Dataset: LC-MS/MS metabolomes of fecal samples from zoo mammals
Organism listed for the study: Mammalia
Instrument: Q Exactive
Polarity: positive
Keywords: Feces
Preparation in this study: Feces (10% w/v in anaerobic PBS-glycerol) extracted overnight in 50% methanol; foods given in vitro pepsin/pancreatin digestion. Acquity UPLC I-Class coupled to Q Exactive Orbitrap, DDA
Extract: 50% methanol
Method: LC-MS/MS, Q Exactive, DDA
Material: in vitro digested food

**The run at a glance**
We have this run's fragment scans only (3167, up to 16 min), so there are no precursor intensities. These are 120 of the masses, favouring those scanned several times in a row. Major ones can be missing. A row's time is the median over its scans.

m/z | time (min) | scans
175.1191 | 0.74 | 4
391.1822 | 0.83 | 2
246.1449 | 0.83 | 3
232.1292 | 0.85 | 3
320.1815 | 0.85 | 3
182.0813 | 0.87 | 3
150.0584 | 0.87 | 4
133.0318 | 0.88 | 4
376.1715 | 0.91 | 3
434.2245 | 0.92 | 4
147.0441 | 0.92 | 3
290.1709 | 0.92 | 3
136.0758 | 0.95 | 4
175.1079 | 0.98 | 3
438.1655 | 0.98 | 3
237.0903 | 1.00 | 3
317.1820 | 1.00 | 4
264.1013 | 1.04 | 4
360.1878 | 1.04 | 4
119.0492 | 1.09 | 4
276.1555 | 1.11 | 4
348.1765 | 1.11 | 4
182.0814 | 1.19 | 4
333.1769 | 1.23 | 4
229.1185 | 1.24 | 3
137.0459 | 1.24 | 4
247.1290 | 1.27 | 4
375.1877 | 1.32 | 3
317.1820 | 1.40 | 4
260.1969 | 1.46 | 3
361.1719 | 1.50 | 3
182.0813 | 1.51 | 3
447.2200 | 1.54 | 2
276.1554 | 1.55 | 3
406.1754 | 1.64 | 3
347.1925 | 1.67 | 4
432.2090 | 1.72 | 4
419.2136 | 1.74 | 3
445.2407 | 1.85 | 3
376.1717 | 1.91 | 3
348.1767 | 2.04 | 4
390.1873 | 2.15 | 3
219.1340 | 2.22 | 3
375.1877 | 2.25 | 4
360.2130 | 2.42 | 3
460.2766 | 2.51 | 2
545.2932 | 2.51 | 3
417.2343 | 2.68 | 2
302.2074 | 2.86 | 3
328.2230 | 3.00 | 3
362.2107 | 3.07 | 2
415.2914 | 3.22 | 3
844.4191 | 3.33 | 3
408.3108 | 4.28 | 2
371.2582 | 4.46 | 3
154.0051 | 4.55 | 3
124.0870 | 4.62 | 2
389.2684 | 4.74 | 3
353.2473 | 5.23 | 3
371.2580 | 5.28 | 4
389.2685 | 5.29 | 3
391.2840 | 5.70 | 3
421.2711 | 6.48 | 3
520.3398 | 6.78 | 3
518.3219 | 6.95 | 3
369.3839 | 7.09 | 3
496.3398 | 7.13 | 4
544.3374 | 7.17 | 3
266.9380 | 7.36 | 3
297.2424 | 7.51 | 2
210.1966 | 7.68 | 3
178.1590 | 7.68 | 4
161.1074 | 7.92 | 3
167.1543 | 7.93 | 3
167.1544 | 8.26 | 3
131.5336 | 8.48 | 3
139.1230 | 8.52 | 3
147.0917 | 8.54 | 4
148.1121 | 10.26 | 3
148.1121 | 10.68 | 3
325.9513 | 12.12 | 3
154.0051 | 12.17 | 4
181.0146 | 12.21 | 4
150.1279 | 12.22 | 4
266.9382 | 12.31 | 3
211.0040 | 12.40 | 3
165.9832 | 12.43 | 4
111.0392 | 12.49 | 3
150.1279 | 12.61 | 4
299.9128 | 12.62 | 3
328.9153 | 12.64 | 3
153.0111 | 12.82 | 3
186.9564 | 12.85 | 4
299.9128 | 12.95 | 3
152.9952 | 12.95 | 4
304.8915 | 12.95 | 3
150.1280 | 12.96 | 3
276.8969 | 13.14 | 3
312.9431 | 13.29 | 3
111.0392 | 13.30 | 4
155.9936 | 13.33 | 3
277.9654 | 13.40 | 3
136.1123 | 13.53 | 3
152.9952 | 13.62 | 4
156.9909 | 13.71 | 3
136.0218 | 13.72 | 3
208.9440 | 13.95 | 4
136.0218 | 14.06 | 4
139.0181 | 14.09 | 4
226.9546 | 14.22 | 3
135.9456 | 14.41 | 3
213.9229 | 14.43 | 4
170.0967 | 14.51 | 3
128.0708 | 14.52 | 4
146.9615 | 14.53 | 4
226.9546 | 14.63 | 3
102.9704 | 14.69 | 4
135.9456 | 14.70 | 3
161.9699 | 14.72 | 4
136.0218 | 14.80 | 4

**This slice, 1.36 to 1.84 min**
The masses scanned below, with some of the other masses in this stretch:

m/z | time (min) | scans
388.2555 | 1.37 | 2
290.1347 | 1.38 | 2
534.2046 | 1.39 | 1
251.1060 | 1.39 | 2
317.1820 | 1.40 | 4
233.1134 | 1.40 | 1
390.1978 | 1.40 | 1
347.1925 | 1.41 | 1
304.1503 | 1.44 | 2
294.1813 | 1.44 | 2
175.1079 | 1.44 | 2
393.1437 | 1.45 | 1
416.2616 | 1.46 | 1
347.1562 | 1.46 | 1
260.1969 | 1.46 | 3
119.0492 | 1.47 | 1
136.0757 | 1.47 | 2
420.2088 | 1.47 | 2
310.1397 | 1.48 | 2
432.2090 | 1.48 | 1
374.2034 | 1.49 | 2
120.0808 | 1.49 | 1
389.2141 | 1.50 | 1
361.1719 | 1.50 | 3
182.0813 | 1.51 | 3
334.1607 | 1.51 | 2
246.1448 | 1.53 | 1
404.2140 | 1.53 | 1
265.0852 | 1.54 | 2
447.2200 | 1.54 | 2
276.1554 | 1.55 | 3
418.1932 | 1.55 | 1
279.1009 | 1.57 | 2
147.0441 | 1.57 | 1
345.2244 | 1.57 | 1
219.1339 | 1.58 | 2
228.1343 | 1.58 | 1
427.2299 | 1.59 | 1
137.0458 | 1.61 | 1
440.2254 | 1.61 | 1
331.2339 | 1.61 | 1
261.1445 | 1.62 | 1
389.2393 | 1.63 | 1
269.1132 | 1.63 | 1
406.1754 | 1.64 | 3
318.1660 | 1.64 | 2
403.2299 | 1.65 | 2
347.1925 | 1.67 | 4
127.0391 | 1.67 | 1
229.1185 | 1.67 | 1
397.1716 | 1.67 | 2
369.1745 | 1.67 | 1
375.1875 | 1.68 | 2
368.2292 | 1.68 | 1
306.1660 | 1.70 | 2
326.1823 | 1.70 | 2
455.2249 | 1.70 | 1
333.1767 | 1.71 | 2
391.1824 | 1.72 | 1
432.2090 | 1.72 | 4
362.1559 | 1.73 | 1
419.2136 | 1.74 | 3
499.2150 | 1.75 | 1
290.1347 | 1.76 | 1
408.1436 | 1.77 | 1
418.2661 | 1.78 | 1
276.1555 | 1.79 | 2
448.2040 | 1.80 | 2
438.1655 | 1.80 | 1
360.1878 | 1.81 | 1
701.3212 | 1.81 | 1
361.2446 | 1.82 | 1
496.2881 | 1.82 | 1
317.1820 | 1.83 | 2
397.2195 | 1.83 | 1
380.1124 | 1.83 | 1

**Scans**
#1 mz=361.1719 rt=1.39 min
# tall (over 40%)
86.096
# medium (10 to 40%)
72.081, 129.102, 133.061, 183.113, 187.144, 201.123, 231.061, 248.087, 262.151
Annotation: C14H25N4O7+; most likely C14H24N4O7 as [M+H]+. No structure assigned. Estimated probability 0.97. Likely class: Polypeptides.
Structure candidates for C14H24N4O7 [M+H]+, most likely first: Leu-Asn-Asp, CC(C)CC(N)C(=O)NC(CC(N)=O)C(=O)NC(CC(=O)O)C(=O)O (0.11); Ile-Asn-Asp, CCC(C)C(N)C(=O)NC(CC(N)=O)C(=O)NC(CC(=O)O)C(=O)O (0.06); something else (0.83)
Assigned peaks: 72.081 = C4H10N+; 86.096 = C5H12N+; 129.102 = C6H13N2O+; 133.061 = C4H9N2O3+; 183.113 = C9H15N2O2+; 187.144 = C9H19N2O2+; 201.123 = C9H17N2O3+; 231.061 = C8H11N2O6+; 248.087 = C8H14N3O6+

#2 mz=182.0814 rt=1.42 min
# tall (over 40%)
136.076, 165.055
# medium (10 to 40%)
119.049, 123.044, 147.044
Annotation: Putatively Tyrosine (C9H11NO3, [M+H]+): NC(Cc1ccc(O)cc1)C(=O)O. Belongs to Carboxylic acids and derivatives.
Assigned peaks: 119.049 = C8H7O+ (loss of CH5NO2); 123.044 = C7H7O2+ (loss of C2H5NO); 136.076 = C8H10NO+ (loss of CH2O2); 147.044 = C9H7O2+ (loss of H2O + NH3); 165.055 = C9H9O3+ (loss of NH3)

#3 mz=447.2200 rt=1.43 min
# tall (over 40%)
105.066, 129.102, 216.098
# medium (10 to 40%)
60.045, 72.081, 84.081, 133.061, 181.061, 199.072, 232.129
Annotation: C17H31N6O8+; most likely C17H30N6O8 as [M+H]+. No structure assigned. Estimated probability 0.99.
Structure candidates for C17H30N6O8 [M+H]+, most likely first: CC(C)C(NC(=O)C(CCC(N)=O)NC(=O)C(N)CO)C(=O)NC(CC(N)=O)C(=O)O (in silico) (0.14); something else (0.86)
Assigned peaks: 60.045 = C2H6NO+; 72.081 = C4H10N+; 84.081 = C5H10N+; 105.066 = C3H9N2O2+; 129.102 = C6H13N2O+; 133.061 = C4H9N2O3+; 181.061 = C8H9N2O3+; 199.072 = C8H11N2O4+; 216.098 = C8H14N3O4+; 232.129 = C9H18N3O4+

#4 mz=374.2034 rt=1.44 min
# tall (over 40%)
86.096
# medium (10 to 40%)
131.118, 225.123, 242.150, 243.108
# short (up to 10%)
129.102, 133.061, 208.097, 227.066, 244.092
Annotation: C15H28N5O6+; most likely C15H27N5O6 as [M+H]+. No structure assigned. Estimated probability 0.96.
Assigned peaks: 86.096 = C5H12N+; 129.102 = C6H13N2O+; 131.118 = C6H15N2O+; 133.061 = C4H9N2O3+; 208.097 = C11H14NO3+; 225.123 = C11H17N2O3+; 227.066 = C9H11N2O5+; 242.150 = C11H20N3O3+; 243.108 = C9H15N4O4+; 244.092 = C9H14N3O5+

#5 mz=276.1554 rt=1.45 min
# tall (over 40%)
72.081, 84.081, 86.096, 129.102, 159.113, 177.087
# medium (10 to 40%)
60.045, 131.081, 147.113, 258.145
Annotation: C11H22N3O5+; most likely C11H21N3O5 as [M+H]+. No structure assigned. Estimated probability 0.95.
Assigned peaks: 60.045 = C2H6NO+; 72.081 = C4H10N+; 84.081 = C5H10N+; 86.096 = C5H12N+; 129.102 = C6H13N2O+; 131.081 = C5H11N2O2+; 147.113 = C6H15N2O2+; 159.113 = C7H15N2O2+; 177.087 = C6H13N2O4+ (loss of C5H9NO); 258.145 = C11H20N3O4+ (loss of H2O)

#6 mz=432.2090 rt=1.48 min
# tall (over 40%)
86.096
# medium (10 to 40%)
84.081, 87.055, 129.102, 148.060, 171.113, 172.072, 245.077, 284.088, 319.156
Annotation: C17H30N5O8+; most likely C17H29N5O8 as [M+H]+. No structure assigned. Estimated probability 0.96. Likely class: Polypeptides.
Structure candidates for C17H29N5O8 [M+H]+, most likely first: CCC(C)C(N)C(=O)NCC(=O)NC(CC(N)=O)C(=O)NC(CCC(=O)O)C(=O)O (in silico) (0.10); something else (0.90)
Assigned peaks: 84.081 = C5H10N+; 86.096 = C5H12N+; 87.055 = C3H7N2O+; 129.102 = C6H13N2O+; 148.060 = C5H10NO4+; 171.113 = C8H15N2O2+; 172.072 = C6H10N3O3+; 245.077 = C9H13N2O6+; 284.088 = C11H14N3O6+

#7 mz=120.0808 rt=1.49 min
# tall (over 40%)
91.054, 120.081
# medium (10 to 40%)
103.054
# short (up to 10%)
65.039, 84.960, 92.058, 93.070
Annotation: The ion is C8H10N+. May be an in-source fragment. Estimated probability 1.00.
Assigned peaks: 65.039 = C5H5+ (loss of C3H5N); 91.054 = C7H7+ (loss of CH3N); 93.070 = C7H9+ (loss of HCN); 103.054 = C8H7+ (loss of NH3); 120.081 = C8H10N+ precursor

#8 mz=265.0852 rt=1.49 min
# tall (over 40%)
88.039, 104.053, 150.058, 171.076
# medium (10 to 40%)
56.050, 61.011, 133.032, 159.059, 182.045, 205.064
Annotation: C9H17N2O5S+; most likely C9H16N2O5S as [M+H]+. No structure assigned. Estimated probability 1.00.
Structure candidates for C9H16N2O5S [M+H]+, most likely first: Asp-Met, CSCCC(NC(=O)C(N)CC(=O)O)C(=O)O (0.47); something else (0.53)
Assigned peaks: 56.050 = C3H6N+; 61.011 = C2H5S+; 88.039 = C3H6NO2+; 104.053 = C4H10NS+; 133.032 = C5H9O2S+; 150.058 = C5H12NO2S+; 159.059 = C6H11N2OS+; 171.076 = C7H11N2O3+ (loss of C2H6O2S); 182.045 = C8H8NO4+; 205.064 = C7H13N2O3S+ (loss of C2H4O2)

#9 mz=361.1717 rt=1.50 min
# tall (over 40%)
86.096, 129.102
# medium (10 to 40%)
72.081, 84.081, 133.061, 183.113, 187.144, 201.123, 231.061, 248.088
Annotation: C14H25N4O7+; most likely C14H24N4O7 as [M+H]+. No structure assigned. Estimated probability 0.97. Likely class: Polypeptides.
Structure candidates for C14H24N4O7 [M+H]+, most likely first: Leu-Asn-Asp, CC(C)CC(N)C(=O)NC(CC(N)=O)C(=O)NC(CC(=O)O)C(=O)O (0.11); Ile-Asn-Asp, CCC(C)C(N)C(=O)NC(CC(N)=O)C(=O)NC(CC(=O)O)C(=O)O (0.06); something else (0.83)
Assigned peaks: 72.081 = C4H10N+; 84.081 = C5H10N+; 86.096 = C5H12N+; 129.102 = C6H13N2O+; 133.061 = C4H9N2O3+; 183.113 = C9H15N2O2+; 187.144 = C9H19N2O2+; 201.123 = C9H17N2O3+; 231.061 = C8H11N2O6+; 248.088 = C8H14N3O6+

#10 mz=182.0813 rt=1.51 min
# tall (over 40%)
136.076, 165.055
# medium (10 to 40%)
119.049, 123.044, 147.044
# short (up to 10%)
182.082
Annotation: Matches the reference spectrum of Tyrosine. Formula C9H11NO3, ion [M+H]+, structure NC(Cc1ccc(O)cc1)C(=O)O. Compound class: Organic acids and derivatives / Carboxylic acids and derivatives.
Assigned peaks: 119.049 = C8H7O+ (loss of CH5NO2); 123.044 = C7H7O2+ (loss of C2H5NO); 136.076 = C8H10NO+ (loss of CH2O2); 147.044 = C9H7O2+ (loss of H2O + NH3); 165.055 = C9H9O3+ (loss of NH3); 182.082 = C9H12NO3+ precursor

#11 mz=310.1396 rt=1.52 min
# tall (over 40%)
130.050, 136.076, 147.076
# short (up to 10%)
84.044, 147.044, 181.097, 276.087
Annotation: Likely tyrosylglutamine, NC(=O)CCC(NC(=O)C(N)Cc1ccc(O)cc1)C(=O)O or a close isomer (C14H19N3O5, [M+H]+). Estimated probability 0.77.
Assigned peaks: 84.044 = C4H6NO+; 130.050 = C5H8NO3+; 136.076 = C8H10NO+; 147.044 = C9H7O2+; 147.076 = C5H11N2O3+; 181.097 = C9H13N2O2+

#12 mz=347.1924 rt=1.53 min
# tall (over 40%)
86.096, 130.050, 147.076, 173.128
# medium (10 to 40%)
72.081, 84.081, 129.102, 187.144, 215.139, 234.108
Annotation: C14H27N4O6+; most likely C14H26N4O6 as [M+H]+. No structure assigned. Estimated probability 0.96. Likely class: Polypeptides.
Structure candidates for C14H26N4O6 [M+H]+, most likely first: Leu-Ser-Gln, CC(C)CC(N)C(=O)NC(CO)C(=O)NC(CCC(N)=O)C(=O)O (0.08); Ser-Leu-Gln, CC(C)CC(NC(=O)C(N)CO)C(=O)NC(CCC(N)=O)C(=O)O (0.06); something else (0.86)
Assigned peaks: 72.081 = C4H10N+; 84.081 = C5H10N+; 86.096 = C5H12N+; 129.102 = C6H13N2O+; 130.050 = C5H8NO3+; 147.076 = C5H11N2O3+; 173.128 = C8H17N2O2+; 187.144 = C9H19N2O2+; 215.139 = C10H19N2O3+; 234.108 = C8H16N3O5+

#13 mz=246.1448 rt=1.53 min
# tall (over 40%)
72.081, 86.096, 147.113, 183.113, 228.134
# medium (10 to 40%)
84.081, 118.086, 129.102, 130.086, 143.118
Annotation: C10H20N3O4+; most likely C10H19N3O4 as [M+H]+. No structure assigned. Estimated probability 0.97. Likely class: Carboxylic acids and derivatives.
Assigned peaks: 72.081 = C4H10N+; 84.081 = C5H10N+; 86.096 = C5H12N+; 118.086 = C5H12NO2+; 129.102 = C6H13N2O+; 130.086 = C6H12NO2+; 143.118 = C7H15N2O+; 147.113 = C6H15N2O2+ (loss of C4H5NO2); 183.113 = C9H15N2O2+ (loss of CH5NO2); 228.134 = C10H18N3O3+ (loss of H2O)

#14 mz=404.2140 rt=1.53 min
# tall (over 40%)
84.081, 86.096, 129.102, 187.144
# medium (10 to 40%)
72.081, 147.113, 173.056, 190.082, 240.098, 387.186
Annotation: C16H30N5O7+; most likely C16H29N5O7 as [M+H]+. No structure assigned. Estimated probability 0.97. Likely class: Polypeptides.
Assigned peaks: 72.081 = C4H10N+; 84.081 = C5H10N+; 86.096 = C5H12N+; 129.102 = C6H13N2O+; 147.113 = C6H15N2O2+; 173.056 = C6H9N2O4+; 187.144 = C9H19N2O2+; 190.082 = C6H12N3O4+; 240.098 = C10H14N3O4+; 387.186 = C16H27N4O7+ (loss of NH3)

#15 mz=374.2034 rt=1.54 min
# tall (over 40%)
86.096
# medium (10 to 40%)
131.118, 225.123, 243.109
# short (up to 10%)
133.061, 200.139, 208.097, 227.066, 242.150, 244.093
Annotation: C15H28N5O6+; most likely C15H27N5O6 as [M+H]+. No structure assigned. Estimated probability 0.96. Likely class: Polypeptides.
Assigned peaks: 86.096 = C5H12N+; 131.118 = C6H15N2O+; 133.061 = C4H9N2O3+; 200.139 = C9H18N3O2+; 208.097 = C11H14NO3+; 225.123 = C11H17N2O3+; 227.066 = C9H11N2O5+; 242.150 = C11H20N3O3+; 243.109 = C9H15N4O4+; 244.093 = C9H14N3O5+

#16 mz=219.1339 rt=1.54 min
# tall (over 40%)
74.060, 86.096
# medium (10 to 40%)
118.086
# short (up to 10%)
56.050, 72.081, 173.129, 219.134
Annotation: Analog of Thr-Ile (CCC(C)C(NC(=O)C(N)C(C)O)C(=O)O); mass difference -14.0157, -CH2. Ion C9H19N2O4+, neutral C9H18N2O4. Reads as one CH2 fewer (demethylated form or lower homolog). Treat the relationship as a lead only.
Assigned peaks: 56.050 = C3H6N+; 72.081 = C4H10N+; 74.060 = C3H8NO+; 86.096 = C5H12N+; 118.086 = C5H12NO2+; 173.129 = C8H17N2O2+ (loss of CH2O2); 219.134 = C9H19N2O4+ precursor

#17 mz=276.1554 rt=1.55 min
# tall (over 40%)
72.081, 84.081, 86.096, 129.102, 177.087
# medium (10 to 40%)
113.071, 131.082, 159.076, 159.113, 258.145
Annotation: C11H22N3O5+; most likely C11H21N3O5 as [M+H]+. No structure assigned. Estimated probability 0.95.
Assigned peaks: 72.081 = C4H10N+; 84.081 = C5H10N+; 86.096 = C5H12N+; 113.071 = C5H9N2O+; 129.102 = C6H13N2O+; 131.082 = C5H11N2O2+; 159.076 = C6H11N2O3+; 159.113 = C7H15N2O2+; 177.087 = C6H13N2O4+ (loss of C5H9NO); 258.145 = C11H20N3O4+ (loss of H2O)

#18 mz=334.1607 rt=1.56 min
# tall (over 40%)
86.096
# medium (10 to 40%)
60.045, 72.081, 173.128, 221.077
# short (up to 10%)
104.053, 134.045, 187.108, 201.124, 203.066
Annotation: C13H24N3O7+; most likely C13H23N3O7 as [M+H]+. No structure assigned. Estimated probability 0.97.
Structure candidates for C13H23N3O7 [M+H]+, most likely first: Ile-Ser-Asp, CCC(C)C(N)C(=O)NC(CO)C(=O)NC(CC(=O)O)C(=O)O (0.04); Ile-Asp-Ser, CCC(C)C(N)C(=O)NC(CC(=O)O)C(=O)NC(CO)C(=O)O (0.03); Leu-Ser-Asp, CC(C)CC(N)C(=O)NC(CO)C(=O)NC(CC(=O)O)C(=O)O (0.03); something else (0.90)
Assigned peaks: 60.045 = C2H6NO+; 72.081 = C4H10N+; 86.096 = C5H12N+; 134.045 = C4H8NO4+; 173.128 = C8H17N2O2+; 187.108 = C8H15N2O3+; 201.124 = C9H17N2O3+; 203.066 = C7H11N2O5+; 221.077 = C7H13N2O6+

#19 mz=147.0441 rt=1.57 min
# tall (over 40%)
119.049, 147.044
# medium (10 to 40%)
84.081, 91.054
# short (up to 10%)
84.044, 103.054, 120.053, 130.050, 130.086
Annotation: Precursor loses CO to 119.049. Low-mass fragments fit 103.054 C8H7+, 91.054 C7H7+, 84.081 C5H10N+. Formula: undetermined. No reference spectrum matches.

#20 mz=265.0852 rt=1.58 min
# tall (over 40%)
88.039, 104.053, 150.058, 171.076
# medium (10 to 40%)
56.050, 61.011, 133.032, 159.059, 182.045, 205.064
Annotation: C9H17N2O5S+; most likely C9H16N2O5S as [M+H]+. No structure assigned. Estimated probability 1.00. Likely class: Carboxylic acids and derivatives.
Structure candidates for C9H16N2O5S [M+H]+, most likely first: Asp-Met, CSCCC(NC(=O)C(N)CC(=O)O)C(=O)O (0.47); something else (0.53)
Assigned peaks: 56.050 = C3H6N+; 61.011 = C2H5S+; 88.039 = C3H6NO2+; 104.053 = C4H10NS+; 133.032 = C5H9O2S+; 150.058 = C5H12NO2S+; 159.059 = C6H11N2OS+; 171.076 = C7H11N2O3+ (loss of C2H6O2S); 182.045 = C8H8NO4+; 205.064 = C7H13N2O3S+ (loss of C2H4O2)

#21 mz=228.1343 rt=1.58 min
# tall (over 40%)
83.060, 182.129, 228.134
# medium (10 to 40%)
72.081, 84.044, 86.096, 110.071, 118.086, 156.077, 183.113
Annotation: Elutes with scan 13, and the two masses fit one molecule, C10H19N3O4, as [M+H]+ there and [M+H-H2O]+ here. That would make the ion C10H18N3O3+.
Assigned peaks: 72.081 = C4H10N+; 83.060 = C4H7N2+; 84.044 = C4H6NO+; 86.096 = C5H12N+; 118.086 = C5H12NO2+; 182.129 = C9H16N3O+ (loss of CH2O2); 183.113 = C9H15N2O2+ (loss of CH3NO); 228.134 = C10H18N3O3+ precursor

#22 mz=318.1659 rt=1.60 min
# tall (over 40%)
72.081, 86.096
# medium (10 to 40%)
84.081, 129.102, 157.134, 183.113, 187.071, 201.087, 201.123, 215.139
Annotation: C13H24N3O6+; most likely C13H23N3O6 as [M+H]+. No structure assigned. Estimated probability 0.96.
Assigned peaks: 72.081 = C4H10N+; 84.081 = C5H10N+; 86.096 = C5H12N+; 129.102 = C6H13N2O+; 157.134 = C8H17N2O+; 183.113 = C9H15N2O2+; 187.071 = C7H11N2O4+; 201.087 = C8H13N2O4+; 201.123 = C9H17N2O3+; 215.139 = C10H19N2O3+

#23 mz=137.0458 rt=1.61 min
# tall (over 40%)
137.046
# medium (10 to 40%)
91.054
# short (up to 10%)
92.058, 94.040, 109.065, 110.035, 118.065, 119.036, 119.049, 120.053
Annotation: The ion is C5H5N4O+.

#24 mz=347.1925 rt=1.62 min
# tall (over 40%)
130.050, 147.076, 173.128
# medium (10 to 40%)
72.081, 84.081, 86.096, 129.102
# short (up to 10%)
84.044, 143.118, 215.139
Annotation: C14H27N4O6+; most likely C14H26N4O6 as [M+H]+. No structure assigned. Estimated probability 0.97.
Structure candidates for C14H26N4O6 [M+H]+, most likely first: Leu-Ser-Gln, CC(C)CC(N)C(=O)NC(CO)C(=O)NC(CCC(N)=O)C(=O)O (0.08); Ser-Leu-Gln, CC(C)CC(NC(=O)C(N)CO)C(=O)NC(CCC(N)=O)C(=O)O (0.06); something else (0.86)
Assigned peaks: 72.081 = C4H10N+; 84.044 = C4H6NO+; 84.081 = C5H10N+; 86.096 = C5H12N+; 129.102 = C6H13N2O+; 130.050 = C5H8NO3+; 143.118 = C7H15N2O+; 147.076 = C5H11N2O3+; 173.128 = C8H17N2O2+; 215.139 = C10H19N2O3+

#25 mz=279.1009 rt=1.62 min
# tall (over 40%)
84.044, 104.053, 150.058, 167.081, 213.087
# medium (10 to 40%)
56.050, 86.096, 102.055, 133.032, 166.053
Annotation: Tentatively Glu-Met, CSCCC(NC(=O)C(N)CCC(=O)O)C(=O)O or a related isomer (C10H18N2O5S, [M+H]+). Estimated probability 0.52. Likely class: Carboxylic acids and derivatives.
Assigned peaks: 56.050 = C3H6N+; 84.044 = C4H6NO+; 86.096 = C5H12N+; 102.055 = C4H8NO2+; 104.053 = C4H10NS+; 133.032 = C5H9O2S+; 150.058 = C5H12NO2S+; 166.053 = C5H12NO3S+; 167.081 = C8H11N2O2+; 213.087 = C9H13N2O4+

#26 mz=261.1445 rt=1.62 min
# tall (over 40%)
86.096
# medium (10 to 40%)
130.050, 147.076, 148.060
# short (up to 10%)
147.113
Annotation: Neutral formula C11H20N2O5 ([M+H]+); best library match Leu-Glu, SMILES CC(C)CC(N)C(=O)NC(CCC(=O)O)C(=O)O. Stereochemistry is not determined.
Assigned peaks: 86.096 = C5H12N+; 130.050 = C5H8NO3+; 147.076 = C5H11N2O3+; 147.113 = C6H15N2O2+; 148.060 = C5H10NO4+

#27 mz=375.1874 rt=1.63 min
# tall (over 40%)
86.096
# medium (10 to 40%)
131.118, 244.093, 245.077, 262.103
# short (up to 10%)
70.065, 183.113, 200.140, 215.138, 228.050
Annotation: Tentatively Leu-Asp-Gln, CC(C)CC(N)C(=O)NC(CC(=O)O)C(=O)NC(CCC(N)=O)C(=O)O or a related isomer (C15H26N4O7, [M+H]+). Estimated probability 0.52.
Assigned peaks: 70.065 = C4H8N+; 86.096 = C5H12N+; 131.118 = C6H15N2O+; 183.113 = C9H15N2O2+; 200.140 = C9H18N3O2+; 215.138 = C10H19N2O3+; 228.050 = C9H10NO6+; 244.093 = C9H14N3O5+; 245.077 = C9H13N2O6+; 262.103 = C9H16N3O6+

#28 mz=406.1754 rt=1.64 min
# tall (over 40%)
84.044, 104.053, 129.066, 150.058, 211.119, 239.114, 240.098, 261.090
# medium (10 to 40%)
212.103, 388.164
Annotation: Tentatively Gln-Gln-Met, CSCCC(NC(=O)C(CCC(N)=O)NC(=O)C(N)CCC(N)=O)C(=O)O or a related isomer (C15H27N5O6S, [M+H]+). Estimated probability 0.53.
Assigned peaks: 84.044 = C4H6NO+; 104.053 = C4H10NS+; 129.066 = C5H9N2O2+; 150.058 = C5H12NO2S+; 211.119 = C9H15N4O2+; 212.103 = C9H14N3O3+; 239.114 = C10H15N4O3+; 240.098 = C10H14N3O4+; 261.090 = C10H17N2O4S+; 388.164 = C15H26N5O5S+ (loss of H2O)

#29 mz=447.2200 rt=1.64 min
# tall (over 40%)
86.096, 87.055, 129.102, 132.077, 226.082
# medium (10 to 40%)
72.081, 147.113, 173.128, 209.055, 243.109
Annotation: Best ion formula, uncertain: C17H31N6O8+. Another ion of the same compound would help confirm this. Estimated probability 0.78.
Assigned peaks: 72.081 = C4H10N+; 86.096 = C5H12N+; 87.055 = C3H7N2O+; 129.102 = C6H13N2O+; 132.077 = C4H10N3O2+; 147.113 = C6H15N2O2+; 173.128 = C8H17N2O2+; 209.055 = C9H9N2O4+; 226.082 = C9H12N3O4+; 243.109 = C9H15N4O4+

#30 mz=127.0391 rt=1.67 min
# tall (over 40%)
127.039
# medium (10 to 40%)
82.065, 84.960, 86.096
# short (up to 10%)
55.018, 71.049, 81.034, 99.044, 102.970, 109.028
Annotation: Precursor loses H2O to 109.028, CH2O2 to 81.034. Low-mass fragments fit 109.028 C6H5O2+, 99.044 C5H7O2+, 81.034 C5H5O+, 71.049 C4H7O+, 55.018 C3H3O+. Formula: undetermined. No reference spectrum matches.

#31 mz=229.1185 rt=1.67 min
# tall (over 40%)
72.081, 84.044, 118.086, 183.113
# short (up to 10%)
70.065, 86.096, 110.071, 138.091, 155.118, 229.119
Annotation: The ion is C10H17N2O4+. Estimated probability 1.00.
Structure candidates for C10H16N2O4 [M+H]+, most likely first: Pyroglutamylvaline, CC(C)C(NC(=O)C1CCC(=O)N1)C(=O)O (0.29); 3-(3,6-dioxo-5-propan-2-ylpiperazin-2-yl)propanoic acid, CC(C)C1NC(=O)C(CCC(=O)O)NC1=O (0.07); something else (0.64)
Assigned peaks: 70.065 = C4H8N+; 72.081 = C4H10N+; 84.044 = C4H6NO+; 86.096 = C5H12N+; 118.086 = C5H12NO2+; 138.091 = C8H12NO+ (loss of C2H5NO3); 155.118 = C8H15N2O+ (loss of C2H2O3); 183.113 = C9H15N2O2+ (loss of CH2O2); 229.119 = C10H17N2O4+ precursor

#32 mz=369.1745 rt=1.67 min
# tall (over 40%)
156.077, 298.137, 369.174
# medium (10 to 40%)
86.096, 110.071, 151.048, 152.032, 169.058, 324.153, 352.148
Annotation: Comes out with scan 12, and the two masses fit one molecule, C14H26N4O6, as [M+H]+ there and [M+Na]+ here. The ion is then C14H26N4NaO6+.
Assigned peaks: 86.096 = C5H12N+; 110.071 = C5H8N3+; 151.048 = C5H8N2NaO2+; 152.032 = C5H7NNaO3+; 156.077 = C6H10N3O2+; 169.058 = C5H10N2NaO3+; 298.137 = C11H21N3NaO5+ (loss of C3H5NO); 324.153 = C13H23N3NaO5+ (loss of CH3NO); 352.148 = C14H23N3NaO6+ (loss of NH3); 369.174 = C14H26N4NaO6+ precursor

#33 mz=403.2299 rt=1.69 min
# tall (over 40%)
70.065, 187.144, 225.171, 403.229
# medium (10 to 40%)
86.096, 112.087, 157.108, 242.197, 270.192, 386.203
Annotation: C16H31N6O6+; most likely C16H30N6O6 as [M+H]+. No structure assigned. Estimated probability 0.99.
Structure candidates for C16H30N6O6 [M+H]+, most likely first: Arg-Ile-Asp, CCC(C)C(NC(=O)C(N)CCCN=C(N)N)C(=O)NC(CC(=O)O)C(=O)O (0.10); Arg-Leu-Asp, CC(C)CC(NC(=O)C(N)CCCN=C(N)N)C(=O)NC(CC(=O)O)C(=O)O (0.03); something else (0.87)
Assigned peaks: 70.065 = C4H8N+; 86.096 = C5H12N+; 112.087 = C5H10N3+; 157.108 = C6H13N4O+; 187.144 = C9H19N2O2+; 225.171 = C11H21N4O+; 242.197 = C11H24N5O+; 270.192 = C12H24N5O2+; 386.203 = C16H28N5O6+ (loss of NH3); 403.229 = C16H31N6O6+ precursor

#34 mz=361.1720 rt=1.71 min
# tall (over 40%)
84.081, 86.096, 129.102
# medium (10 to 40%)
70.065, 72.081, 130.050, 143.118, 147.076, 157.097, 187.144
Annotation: C14H25N4O7+; most likely C14H24N4O7 as [M+H]+. No structure assigned. Estimated probability 0.97.
Assigned peaks: 70.065 = C4H8N+; 72.081 = C4H10N+; 84.081 = C5H10N+; 86.096 = C5H12N+; 129.102 = C6H13N2O+; 130.050 = C5H8NO3+; 143.118 = C7H15N2O+; 147.076 = C5H11N2O3+; 157.097 = C7H13N2O2+; 187.144 = C9H19N2O2+

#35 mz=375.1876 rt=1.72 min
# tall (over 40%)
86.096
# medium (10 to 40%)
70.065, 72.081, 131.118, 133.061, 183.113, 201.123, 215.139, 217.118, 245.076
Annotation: Tentatively Leu-Asp-Gln, CC(C)CC(N)C(=O)NC(CC(=O)O)C(=O)NC(CCC(N)=O)C(=O)O or a related isomer (C15H26N4O7, [M+H]+). Estimated probability 0.52.
Assigned peaks: 70.065 = C4H8N+; 72.081 = C4H10N+; 86.096 = C5H12N+; 131.118 = C6H15N2O+; 133.061 = C4H9N2O3+; 183.113 = C9H15N2O2+; 201.123 = C9H17N2O3+; 215.139 = C10H19N2O3+; 217.118 = C9H17N2O4+; 245.076 = C9H13N2O6+

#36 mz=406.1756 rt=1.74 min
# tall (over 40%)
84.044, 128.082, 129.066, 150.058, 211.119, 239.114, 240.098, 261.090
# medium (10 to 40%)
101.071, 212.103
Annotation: Tentatively Gln-Gln-Met, CSCCC(NC(=O)C(CCC(N)=O)NC(=O)C(N)CCC(N)=O)C(=O)O or a related isomer (C15H27N5O6S, [M+H]+). Estimated probability 0.53. Likely class: Polypeptides.
Assigned peaks: 84.044 = C4H6NO+; 101.071 = C4H9N2O+; 128.082 = C5H10N3O+; 129.066 = C5H9N2O2+; 150.058 = C5H12NO2S+; 211.119 = C9H15N4O2+; 212.103 = C9H14N3O3+; 239.114 = C10H15N4O3+; 240.098 = C10H14N3O4+; 261.090 = C10H17N2O4S+

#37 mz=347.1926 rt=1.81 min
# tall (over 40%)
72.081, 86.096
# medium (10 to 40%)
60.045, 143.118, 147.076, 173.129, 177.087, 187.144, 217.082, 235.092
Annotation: C14H27N4O6+; most likely C14H26N4O6 as [M+H]+. No structure assigned. Estimated probability 0.99.
Assigned peaks: 60.045 = C2H6NO+; 72.081 = C4H10N+; 86.096 = C5H12N+; 143.118 = C7H15N2O+; 147.076 = C5H11N2O3+; 173.129 = C8H17N2O2+; 177.087 = C6H13N2O4+; 187.144 = C9H19N2O2+; 217.082 = C8H13N2O5+; 235.092 = C8H15N2O6+

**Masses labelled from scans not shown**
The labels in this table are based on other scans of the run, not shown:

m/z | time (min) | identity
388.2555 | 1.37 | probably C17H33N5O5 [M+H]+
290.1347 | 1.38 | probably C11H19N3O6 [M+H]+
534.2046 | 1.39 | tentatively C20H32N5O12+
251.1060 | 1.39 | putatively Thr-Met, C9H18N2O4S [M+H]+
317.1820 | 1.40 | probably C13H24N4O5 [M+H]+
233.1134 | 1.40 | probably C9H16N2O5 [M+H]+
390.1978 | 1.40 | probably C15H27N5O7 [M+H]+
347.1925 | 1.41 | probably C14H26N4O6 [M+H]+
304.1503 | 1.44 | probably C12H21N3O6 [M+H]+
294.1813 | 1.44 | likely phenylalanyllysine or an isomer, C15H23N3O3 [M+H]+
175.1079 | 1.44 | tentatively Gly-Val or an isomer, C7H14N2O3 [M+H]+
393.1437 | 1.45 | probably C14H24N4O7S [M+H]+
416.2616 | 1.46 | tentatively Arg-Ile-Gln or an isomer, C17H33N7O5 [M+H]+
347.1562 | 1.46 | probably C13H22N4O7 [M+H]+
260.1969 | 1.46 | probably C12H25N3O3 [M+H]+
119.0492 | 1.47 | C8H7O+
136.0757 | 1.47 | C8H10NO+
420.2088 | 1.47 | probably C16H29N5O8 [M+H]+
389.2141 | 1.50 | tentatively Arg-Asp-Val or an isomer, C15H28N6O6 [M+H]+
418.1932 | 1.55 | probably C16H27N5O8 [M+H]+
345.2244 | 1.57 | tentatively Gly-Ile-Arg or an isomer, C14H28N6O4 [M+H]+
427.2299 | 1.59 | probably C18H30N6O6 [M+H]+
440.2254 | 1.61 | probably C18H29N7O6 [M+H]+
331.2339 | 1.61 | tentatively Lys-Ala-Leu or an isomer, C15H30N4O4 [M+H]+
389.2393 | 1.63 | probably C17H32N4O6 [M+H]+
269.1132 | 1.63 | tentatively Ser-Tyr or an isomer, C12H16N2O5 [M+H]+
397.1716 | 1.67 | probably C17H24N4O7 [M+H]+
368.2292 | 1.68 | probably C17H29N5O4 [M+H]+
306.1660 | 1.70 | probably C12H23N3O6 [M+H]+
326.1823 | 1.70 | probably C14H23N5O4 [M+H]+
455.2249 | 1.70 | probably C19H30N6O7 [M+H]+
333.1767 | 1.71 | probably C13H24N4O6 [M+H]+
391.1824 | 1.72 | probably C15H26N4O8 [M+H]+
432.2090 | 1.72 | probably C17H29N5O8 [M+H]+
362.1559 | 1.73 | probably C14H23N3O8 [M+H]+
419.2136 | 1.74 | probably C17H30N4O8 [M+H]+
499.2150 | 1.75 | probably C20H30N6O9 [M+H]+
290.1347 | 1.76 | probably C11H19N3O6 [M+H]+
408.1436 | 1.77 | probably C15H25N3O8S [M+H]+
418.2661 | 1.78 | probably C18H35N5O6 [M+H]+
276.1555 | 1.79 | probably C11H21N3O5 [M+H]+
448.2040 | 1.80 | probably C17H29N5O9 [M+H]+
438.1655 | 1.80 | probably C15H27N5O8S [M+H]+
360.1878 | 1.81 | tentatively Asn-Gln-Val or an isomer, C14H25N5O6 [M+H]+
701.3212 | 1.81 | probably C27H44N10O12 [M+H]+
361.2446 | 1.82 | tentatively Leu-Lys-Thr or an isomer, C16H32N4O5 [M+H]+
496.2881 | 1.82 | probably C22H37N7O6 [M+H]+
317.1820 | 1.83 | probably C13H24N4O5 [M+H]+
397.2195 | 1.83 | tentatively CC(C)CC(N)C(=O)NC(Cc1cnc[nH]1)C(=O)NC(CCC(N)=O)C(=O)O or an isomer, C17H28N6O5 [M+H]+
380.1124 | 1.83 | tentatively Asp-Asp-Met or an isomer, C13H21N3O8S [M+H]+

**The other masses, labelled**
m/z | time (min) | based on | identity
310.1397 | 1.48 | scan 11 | likely tyrosylglutamine or an isomer, C14H19N3O5 [M+H]+
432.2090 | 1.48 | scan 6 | probably C17H29N5O8 [M+H]+
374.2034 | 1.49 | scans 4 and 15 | probably C15H27N5O6 [M+H]+
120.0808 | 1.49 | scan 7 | C8H10N+
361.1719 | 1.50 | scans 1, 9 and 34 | probably C14H24N4O7 [M+H]+
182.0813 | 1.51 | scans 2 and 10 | putatively Tyrosine, C9H11NO3 [M+H]+
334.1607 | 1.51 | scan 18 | probably C13H23N3O7 [M+H]+
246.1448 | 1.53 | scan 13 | probably C10H19N3O4 [M+H]+
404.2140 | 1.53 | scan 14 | probably C16H29N5O7 [M+H]+
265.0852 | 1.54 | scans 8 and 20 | probably C9H16N2O5S [M+H]+
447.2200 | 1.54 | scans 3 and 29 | probably C17H30N6O8 [M+H]+
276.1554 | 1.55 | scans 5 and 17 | probably C11H21N3O5 [M+H]+
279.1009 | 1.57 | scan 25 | tentatively Glu-Met or an isomer, C10H18N2O5S [M+H]+
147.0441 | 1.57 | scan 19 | unknown
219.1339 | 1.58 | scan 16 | C9H19N2O4+
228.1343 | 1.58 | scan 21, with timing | probably [M+H-H2O]+ of the molecule that gives 246.1448 (C10H19N3O4)
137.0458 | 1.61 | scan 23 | probably C5H5N4O+
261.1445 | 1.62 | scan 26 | putatively Leu-Glu or an isomer, C11H20N2O5 [M+H]+
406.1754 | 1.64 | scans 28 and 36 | tentatively Gln-Gln-Met or an isomer, C15H27N5O6S [M+H]+
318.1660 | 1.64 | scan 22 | probably C13H23N3O6 [M+H]+
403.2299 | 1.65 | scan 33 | probably C16H30N6O6 [M+H]+
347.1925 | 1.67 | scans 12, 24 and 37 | probably C14H26N4O6 [M+H]+
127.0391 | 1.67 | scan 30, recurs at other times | unknown (perhaps background, or a peak's tail)
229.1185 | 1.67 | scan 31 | C10H17N2O4+
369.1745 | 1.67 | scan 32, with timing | probably [M+Na]+ of the molecule that gives 347.1925 (C14H26N4O6)
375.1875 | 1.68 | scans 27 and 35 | tentatively Leu-Asp-Gln or an isomer, C15H26N4O7 [M+H]+

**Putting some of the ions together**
- At 1.53 min, 2 masses probably come from one molecule, C10H19N3O4: 246.1448 [M+H]+ and 228.1343 [M+H-H2O]+.
- At 1.67 min, 2 masses probably come from one molecule, C14H26N4O6: 347.1925 [M+H]+ and 369.1745 [M+Na]+.